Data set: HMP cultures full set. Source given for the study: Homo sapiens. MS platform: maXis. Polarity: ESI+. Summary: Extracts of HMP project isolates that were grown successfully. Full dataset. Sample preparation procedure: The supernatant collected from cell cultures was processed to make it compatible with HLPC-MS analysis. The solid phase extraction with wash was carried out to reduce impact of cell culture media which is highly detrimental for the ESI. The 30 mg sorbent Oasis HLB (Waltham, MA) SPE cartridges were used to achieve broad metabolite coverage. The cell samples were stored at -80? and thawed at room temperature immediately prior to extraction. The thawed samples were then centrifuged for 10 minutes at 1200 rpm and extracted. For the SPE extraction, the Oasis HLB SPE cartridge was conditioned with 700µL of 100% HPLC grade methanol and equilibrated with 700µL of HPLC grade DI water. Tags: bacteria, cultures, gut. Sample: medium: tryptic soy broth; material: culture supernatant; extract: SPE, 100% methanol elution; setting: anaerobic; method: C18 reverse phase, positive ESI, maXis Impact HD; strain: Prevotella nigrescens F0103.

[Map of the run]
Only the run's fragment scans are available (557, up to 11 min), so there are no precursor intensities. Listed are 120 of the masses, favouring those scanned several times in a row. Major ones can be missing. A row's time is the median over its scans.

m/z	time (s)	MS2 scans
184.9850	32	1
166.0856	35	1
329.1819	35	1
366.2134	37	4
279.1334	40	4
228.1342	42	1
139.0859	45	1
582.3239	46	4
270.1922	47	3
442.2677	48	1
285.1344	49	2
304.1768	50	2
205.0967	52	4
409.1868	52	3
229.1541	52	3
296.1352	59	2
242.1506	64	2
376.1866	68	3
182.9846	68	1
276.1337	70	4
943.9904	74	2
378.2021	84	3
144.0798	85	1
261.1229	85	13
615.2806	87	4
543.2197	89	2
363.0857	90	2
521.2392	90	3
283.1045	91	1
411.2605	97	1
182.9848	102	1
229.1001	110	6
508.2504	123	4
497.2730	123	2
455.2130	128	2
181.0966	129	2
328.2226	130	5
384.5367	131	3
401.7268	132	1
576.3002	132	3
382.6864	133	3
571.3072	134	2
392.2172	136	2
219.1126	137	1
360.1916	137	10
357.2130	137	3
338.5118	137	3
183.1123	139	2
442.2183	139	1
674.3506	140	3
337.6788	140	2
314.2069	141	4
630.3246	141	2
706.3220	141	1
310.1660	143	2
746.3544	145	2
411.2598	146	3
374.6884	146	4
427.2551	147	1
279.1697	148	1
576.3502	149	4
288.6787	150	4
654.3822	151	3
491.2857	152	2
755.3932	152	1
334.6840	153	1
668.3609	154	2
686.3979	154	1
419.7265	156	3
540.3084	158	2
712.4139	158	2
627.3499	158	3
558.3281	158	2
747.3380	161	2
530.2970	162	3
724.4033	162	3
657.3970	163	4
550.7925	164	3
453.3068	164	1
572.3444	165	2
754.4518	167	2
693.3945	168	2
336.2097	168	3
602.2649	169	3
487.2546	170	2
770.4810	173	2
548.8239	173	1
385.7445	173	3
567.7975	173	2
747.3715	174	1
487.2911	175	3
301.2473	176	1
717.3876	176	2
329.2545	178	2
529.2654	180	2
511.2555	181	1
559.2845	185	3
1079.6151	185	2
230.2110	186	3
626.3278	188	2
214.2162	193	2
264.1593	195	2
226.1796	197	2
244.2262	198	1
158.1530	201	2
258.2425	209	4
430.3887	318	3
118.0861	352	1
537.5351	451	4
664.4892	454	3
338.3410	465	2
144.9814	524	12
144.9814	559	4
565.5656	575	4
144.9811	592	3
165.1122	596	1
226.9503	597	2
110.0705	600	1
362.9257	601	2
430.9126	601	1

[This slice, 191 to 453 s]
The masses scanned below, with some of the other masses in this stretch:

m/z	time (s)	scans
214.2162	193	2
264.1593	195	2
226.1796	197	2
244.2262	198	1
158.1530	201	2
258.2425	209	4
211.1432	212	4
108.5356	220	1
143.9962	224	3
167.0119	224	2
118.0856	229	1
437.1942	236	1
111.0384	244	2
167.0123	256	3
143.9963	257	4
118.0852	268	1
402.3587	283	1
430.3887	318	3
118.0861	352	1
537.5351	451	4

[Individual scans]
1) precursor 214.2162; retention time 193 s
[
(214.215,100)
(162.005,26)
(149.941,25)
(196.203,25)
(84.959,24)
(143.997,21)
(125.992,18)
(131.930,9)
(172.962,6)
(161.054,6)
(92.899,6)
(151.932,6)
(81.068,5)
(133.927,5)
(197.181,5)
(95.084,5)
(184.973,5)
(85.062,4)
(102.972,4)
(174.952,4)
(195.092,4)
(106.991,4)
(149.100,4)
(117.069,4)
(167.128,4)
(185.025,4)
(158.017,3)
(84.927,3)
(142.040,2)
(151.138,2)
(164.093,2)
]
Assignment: The ion is C13H28NO+. This scan alone may not settle the call.

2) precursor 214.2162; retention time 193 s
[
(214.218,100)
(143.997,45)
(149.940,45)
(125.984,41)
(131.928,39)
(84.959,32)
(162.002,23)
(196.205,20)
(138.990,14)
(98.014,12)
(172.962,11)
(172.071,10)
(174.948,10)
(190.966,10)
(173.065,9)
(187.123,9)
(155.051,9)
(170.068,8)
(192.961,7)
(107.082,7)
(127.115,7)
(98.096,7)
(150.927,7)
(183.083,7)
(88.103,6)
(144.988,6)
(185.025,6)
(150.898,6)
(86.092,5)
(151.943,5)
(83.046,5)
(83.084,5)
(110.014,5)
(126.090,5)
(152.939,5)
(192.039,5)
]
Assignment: The ion is C13H28NO+. This scan alone may not settle the call. Much of the strong signal is not assigned to this ion.

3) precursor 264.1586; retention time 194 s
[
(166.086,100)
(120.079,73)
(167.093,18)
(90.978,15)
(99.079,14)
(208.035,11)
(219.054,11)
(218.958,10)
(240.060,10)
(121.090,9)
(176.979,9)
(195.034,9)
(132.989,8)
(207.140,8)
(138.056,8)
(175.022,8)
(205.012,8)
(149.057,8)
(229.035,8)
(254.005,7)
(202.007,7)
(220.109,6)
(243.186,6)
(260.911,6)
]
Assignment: C15H22NO3+; most likely C15H21NO3 as [M+H]+. No structure assigned. Estimated probability 0.91. Class: Carboxylic acids and derivatives. This scan alone may not settle the call.
Peak formulas, by exact mass: m/z 167.093 C9H13NO2+•; m/z 166.086 C9H12NO2+ (C6H10O lost)
Chance of each structure for C15H21NO3 [M+H]+: Phe-C6:0, CCCCCC(=O)NC(Cc1ccccc1)C(=O)O 0.19; 2-(4-methylpentanoylamino)-3-phenylpropanoic acid, CC(C)CCC(=O)NC(Cc1ccccc1)C(=O)O 0.12; none of these 0.69

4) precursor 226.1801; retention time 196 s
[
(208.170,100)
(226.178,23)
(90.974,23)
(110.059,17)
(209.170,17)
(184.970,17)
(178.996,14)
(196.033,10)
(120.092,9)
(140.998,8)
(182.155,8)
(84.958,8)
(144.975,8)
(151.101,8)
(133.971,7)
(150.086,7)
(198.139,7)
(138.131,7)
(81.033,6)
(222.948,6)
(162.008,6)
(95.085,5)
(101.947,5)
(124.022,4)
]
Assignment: Best ion formula, uncertain: C13H24NO2+. Estimated probability 0.89.
Peak formulas, by exact mass: m/z 226.178 precursor; m/z 208.170 C13H22NO+ (H2O lost); m/z 110.059 C6H8NO+; m/z 95.085 C7H11+; m/z 81.033 C5H5O+

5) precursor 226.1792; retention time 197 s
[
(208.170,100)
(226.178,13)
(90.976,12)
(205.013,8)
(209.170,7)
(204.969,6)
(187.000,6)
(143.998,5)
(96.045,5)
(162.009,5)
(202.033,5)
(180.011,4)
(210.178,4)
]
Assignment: Best ion formula, uncertain: C13H24NO2+. Estimated probability 0.88.
Peak formulas, by exact mass: m/z 226.178 precursor; m/z 208.170 C13H22NO+ (H2O lost); m/z 96.045 C5H6NO+

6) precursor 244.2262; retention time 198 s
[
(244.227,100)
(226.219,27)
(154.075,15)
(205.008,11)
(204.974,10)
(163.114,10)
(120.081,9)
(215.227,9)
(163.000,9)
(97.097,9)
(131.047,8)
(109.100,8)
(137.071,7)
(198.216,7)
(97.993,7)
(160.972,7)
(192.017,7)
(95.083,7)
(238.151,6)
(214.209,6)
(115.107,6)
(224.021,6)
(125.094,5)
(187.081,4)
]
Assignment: Best ion formula, uncertain: C14H30NO2+.

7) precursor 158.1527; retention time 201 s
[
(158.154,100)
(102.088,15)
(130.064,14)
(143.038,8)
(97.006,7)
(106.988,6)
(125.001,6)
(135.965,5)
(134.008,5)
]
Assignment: Best ion formula, uncertain: C9H20NO+. This scan alone may not settle the call.

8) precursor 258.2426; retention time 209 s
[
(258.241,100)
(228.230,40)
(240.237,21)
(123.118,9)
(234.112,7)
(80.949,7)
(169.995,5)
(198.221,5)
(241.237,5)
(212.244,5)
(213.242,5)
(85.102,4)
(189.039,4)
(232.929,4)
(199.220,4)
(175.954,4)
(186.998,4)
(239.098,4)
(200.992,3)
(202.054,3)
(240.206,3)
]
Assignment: C15H32NO2+; most likely C15H31NO2 as [M+H]+. No structure assigned.

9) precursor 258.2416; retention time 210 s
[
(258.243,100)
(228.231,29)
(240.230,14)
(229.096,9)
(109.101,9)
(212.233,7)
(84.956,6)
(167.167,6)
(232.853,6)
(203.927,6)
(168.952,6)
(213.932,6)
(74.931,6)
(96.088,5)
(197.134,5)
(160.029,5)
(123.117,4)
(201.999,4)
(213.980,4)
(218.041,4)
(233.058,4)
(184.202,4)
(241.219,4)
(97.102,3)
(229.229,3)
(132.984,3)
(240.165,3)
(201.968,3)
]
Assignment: C15H32NO2+; most likely C15H31NO2 as [M+H]+. No structure assigned.

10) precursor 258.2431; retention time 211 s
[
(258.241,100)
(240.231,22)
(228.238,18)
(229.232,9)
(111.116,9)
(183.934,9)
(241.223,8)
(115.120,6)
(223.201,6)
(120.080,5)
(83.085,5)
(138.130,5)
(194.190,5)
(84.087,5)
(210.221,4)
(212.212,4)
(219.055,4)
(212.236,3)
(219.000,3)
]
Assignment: Best ion formula, uncertain: C15H32NO2+.

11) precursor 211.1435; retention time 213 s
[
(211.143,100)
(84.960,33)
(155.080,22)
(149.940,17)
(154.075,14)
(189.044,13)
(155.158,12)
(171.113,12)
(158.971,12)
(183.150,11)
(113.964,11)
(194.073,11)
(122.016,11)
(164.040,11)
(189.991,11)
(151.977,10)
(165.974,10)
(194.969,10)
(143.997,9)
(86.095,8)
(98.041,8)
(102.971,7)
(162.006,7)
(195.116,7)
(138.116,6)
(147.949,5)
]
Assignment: C11H19N2O2+; most likely C11H18N2O2 as [M+H]+. No structure assigned.

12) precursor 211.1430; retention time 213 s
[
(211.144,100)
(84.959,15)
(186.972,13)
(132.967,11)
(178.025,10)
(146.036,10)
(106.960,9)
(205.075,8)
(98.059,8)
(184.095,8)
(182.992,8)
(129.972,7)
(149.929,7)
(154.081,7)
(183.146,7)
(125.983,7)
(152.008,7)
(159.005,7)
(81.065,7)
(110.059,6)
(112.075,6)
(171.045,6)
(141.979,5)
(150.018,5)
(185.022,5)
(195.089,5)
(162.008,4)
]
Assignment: The ion is C11H19N2O2+. This scan alone may not settle the call.

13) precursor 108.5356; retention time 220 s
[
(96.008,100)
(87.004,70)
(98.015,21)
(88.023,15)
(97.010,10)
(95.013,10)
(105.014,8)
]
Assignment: Formula: undetermined. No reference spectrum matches.

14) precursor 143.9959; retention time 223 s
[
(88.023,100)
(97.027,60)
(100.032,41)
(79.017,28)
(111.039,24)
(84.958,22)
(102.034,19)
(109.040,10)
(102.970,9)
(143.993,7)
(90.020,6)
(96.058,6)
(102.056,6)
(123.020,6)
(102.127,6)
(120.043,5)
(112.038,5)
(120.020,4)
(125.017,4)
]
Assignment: Formula: undetermined. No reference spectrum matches.

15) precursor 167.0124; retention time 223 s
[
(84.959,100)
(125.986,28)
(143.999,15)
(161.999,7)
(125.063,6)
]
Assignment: Likely calcium adduct ion: CaC5H7N2O2+. This scan alone may not settle the call. Estimated probability 0.85.

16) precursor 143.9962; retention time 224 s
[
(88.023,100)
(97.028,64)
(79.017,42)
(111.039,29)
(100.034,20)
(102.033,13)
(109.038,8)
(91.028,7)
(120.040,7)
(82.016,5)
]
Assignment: By mass alone: 79.017 C5H3O+. Formula: undetermined. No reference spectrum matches.

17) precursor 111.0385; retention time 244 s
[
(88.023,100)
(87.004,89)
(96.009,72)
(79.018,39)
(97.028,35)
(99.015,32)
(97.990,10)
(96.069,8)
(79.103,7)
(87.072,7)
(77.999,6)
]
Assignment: Formula: undetermined. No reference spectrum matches.

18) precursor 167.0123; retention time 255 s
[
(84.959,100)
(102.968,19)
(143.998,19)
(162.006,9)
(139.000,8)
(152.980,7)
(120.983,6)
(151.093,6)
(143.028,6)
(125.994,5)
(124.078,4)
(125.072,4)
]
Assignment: Reads as inorganic or metal-containing ion. Estimated probability 0.80.

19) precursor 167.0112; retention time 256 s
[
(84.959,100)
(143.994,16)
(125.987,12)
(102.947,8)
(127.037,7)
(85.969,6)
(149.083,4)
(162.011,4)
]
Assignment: Reads as inorganic or metal-containing ion. Estimated probability 0.80.

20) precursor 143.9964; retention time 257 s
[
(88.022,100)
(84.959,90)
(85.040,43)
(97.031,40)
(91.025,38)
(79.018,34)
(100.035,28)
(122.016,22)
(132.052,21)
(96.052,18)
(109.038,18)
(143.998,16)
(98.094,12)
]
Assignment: By mass alone: 79.018 C5H3O+. Formula: undetermined. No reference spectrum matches.

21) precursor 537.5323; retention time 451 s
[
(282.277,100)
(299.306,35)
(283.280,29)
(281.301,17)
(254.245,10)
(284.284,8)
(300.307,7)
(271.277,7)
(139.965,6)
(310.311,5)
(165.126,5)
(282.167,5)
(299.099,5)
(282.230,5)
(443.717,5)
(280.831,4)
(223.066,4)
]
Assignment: Tentatively N-[2-(hexadecanoylamino)ethyl]hexadecanamide, CCCCCCCCCCCCCCCC(=O)NCCNC(=O)CCCCCCCCCCCCCCC or a related isomer (C34H68N2O2, [M+H]+). Estimated probability 0.63. Class: Fatty Acyls. This scan alone may not settle the call.
Peak formulas, by exact mass: m/z 310.311 C20H40NO+; m/z 299.306 C18H39N2O+; m/z 282.277 C18H36NO+; m/z 165.126 C11H17O+

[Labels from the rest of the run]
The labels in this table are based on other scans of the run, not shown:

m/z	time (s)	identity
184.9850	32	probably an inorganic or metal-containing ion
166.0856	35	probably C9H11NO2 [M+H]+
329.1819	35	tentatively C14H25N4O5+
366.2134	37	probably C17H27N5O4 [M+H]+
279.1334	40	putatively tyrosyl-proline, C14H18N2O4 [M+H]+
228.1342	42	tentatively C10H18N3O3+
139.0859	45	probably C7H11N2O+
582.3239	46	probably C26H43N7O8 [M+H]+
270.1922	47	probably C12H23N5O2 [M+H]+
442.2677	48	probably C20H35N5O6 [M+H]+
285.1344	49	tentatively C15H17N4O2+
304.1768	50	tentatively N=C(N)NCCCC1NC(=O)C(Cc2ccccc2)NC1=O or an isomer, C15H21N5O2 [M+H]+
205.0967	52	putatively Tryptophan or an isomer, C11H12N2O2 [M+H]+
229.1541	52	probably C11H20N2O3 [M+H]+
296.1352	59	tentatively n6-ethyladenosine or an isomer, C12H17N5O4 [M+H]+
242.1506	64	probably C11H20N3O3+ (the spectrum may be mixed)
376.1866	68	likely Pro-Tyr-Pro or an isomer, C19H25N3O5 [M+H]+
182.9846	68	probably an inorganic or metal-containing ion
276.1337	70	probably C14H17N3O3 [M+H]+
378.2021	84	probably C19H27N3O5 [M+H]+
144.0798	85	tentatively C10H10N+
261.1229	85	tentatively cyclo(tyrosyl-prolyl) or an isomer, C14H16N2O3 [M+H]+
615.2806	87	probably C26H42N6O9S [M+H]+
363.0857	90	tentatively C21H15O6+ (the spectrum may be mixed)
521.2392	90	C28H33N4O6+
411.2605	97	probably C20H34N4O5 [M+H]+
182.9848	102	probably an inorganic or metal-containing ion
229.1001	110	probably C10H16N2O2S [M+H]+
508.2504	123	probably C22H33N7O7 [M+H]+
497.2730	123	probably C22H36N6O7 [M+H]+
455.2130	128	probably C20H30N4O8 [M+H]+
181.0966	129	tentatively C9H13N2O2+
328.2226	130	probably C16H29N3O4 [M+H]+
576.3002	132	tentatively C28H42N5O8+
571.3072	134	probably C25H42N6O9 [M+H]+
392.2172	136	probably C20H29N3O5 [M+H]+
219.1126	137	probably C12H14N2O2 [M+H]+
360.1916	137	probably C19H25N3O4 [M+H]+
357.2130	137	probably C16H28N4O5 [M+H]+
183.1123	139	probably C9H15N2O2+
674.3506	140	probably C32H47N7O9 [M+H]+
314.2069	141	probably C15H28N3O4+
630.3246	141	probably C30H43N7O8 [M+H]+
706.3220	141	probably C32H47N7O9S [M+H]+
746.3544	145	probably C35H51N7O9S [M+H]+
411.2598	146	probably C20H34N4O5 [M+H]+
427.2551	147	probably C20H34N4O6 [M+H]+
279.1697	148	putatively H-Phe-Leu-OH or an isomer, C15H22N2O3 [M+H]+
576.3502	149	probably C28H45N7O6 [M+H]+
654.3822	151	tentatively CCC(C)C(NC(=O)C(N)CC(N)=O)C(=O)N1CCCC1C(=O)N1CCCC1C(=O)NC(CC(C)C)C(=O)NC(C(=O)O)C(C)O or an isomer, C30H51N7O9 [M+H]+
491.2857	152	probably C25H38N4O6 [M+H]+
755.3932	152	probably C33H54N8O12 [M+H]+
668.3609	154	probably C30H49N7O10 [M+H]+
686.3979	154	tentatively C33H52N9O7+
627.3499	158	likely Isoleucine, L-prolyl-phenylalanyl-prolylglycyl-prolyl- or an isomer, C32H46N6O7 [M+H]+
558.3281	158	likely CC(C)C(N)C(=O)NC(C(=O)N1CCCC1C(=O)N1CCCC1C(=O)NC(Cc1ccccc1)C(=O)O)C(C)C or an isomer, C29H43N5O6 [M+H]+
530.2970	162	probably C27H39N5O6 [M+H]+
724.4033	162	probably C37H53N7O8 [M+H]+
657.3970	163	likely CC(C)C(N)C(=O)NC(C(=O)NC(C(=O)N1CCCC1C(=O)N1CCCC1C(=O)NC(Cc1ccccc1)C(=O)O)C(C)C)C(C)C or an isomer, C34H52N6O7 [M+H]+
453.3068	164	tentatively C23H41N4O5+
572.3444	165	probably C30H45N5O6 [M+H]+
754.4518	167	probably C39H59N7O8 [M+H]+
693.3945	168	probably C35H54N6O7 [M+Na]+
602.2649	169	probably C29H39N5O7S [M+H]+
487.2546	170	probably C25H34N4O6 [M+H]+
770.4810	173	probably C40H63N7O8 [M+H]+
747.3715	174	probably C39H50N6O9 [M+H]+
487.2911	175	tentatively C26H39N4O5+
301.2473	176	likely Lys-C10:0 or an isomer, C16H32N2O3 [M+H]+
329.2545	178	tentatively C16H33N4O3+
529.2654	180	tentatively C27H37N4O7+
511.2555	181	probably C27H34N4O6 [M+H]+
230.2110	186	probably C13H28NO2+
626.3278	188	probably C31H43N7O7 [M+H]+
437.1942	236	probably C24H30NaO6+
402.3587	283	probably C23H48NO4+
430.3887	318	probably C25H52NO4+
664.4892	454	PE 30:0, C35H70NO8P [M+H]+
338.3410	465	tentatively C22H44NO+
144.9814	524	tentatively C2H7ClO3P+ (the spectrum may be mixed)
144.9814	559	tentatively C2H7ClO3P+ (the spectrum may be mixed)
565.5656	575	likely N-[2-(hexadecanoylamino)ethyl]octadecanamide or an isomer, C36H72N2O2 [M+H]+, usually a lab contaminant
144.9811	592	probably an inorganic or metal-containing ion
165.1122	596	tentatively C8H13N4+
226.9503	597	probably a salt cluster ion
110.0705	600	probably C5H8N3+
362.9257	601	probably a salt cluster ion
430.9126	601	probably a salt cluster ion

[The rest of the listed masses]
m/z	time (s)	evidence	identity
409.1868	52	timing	probably [2M+H]+ of the molecule that gives 205.0967 (putatively Tryptophan or an isomer)
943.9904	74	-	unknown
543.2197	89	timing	probably [2M+Na]+ of the molecule that gives 261.1229 (tentatively cyclo(tyrosyl-prolyl) or an isomer)
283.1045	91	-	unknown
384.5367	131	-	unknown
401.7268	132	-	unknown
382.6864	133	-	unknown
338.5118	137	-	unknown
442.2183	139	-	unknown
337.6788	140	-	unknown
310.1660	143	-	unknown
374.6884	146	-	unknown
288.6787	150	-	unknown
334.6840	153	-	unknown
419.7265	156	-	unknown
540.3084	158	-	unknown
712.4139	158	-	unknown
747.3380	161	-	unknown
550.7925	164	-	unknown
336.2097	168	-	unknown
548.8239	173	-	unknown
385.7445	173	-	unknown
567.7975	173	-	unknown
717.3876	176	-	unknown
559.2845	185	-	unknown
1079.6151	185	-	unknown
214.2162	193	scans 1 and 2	probably C13H28NO+
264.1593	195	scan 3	probably C15H21NO3 [M+H]+
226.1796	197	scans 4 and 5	tentatively C13H24NO2+
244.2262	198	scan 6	tentatively C14H30NO2+
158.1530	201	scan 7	tentatively C9H20NO+
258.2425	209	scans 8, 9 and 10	probably C15H31NO2 [M+H]+
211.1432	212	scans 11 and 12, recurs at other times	probably C11H18N2O2 [M+H]+ (perhaps background, or a peak's tail)
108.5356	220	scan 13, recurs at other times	unknown (perhaps background, or a peak's tail)
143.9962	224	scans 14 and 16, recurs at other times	unknown (perhaps background, or a peak's tail)
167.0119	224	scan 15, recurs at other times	probably a calcium adduct ion (perhaps background, or a peak's tail)
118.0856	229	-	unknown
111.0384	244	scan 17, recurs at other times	unknown (perhaps background, or a peak's tail)
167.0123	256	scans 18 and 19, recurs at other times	probably an inorganic or metal-containing ion (perhaps background, or a peak's tail)
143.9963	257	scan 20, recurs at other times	unknown (perhaps background, or a peak's tail)
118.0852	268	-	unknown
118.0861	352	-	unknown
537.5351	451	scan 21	tentatively N-[2-(hexadecanoylamino)ethyl]hexadecanamide or an isomer, C34H68N2O2 [M+H]+, usually a lab contaminant

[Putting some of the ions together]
- At 52 s, 2 masses probably come from one molecule, putatively Tryptophan or an isomer (C11H12N2O2): 205.0967 [M+H]+ and 409.1868 [2M+H]+.
- At 85 s, 2 masses probably come from one molecule, tentatively cyclo(tyrosyl-prolyl) or an isomer (C14H16N2O3): 261.1229 [M+H]+ and 543.2197 [2M+Na]+.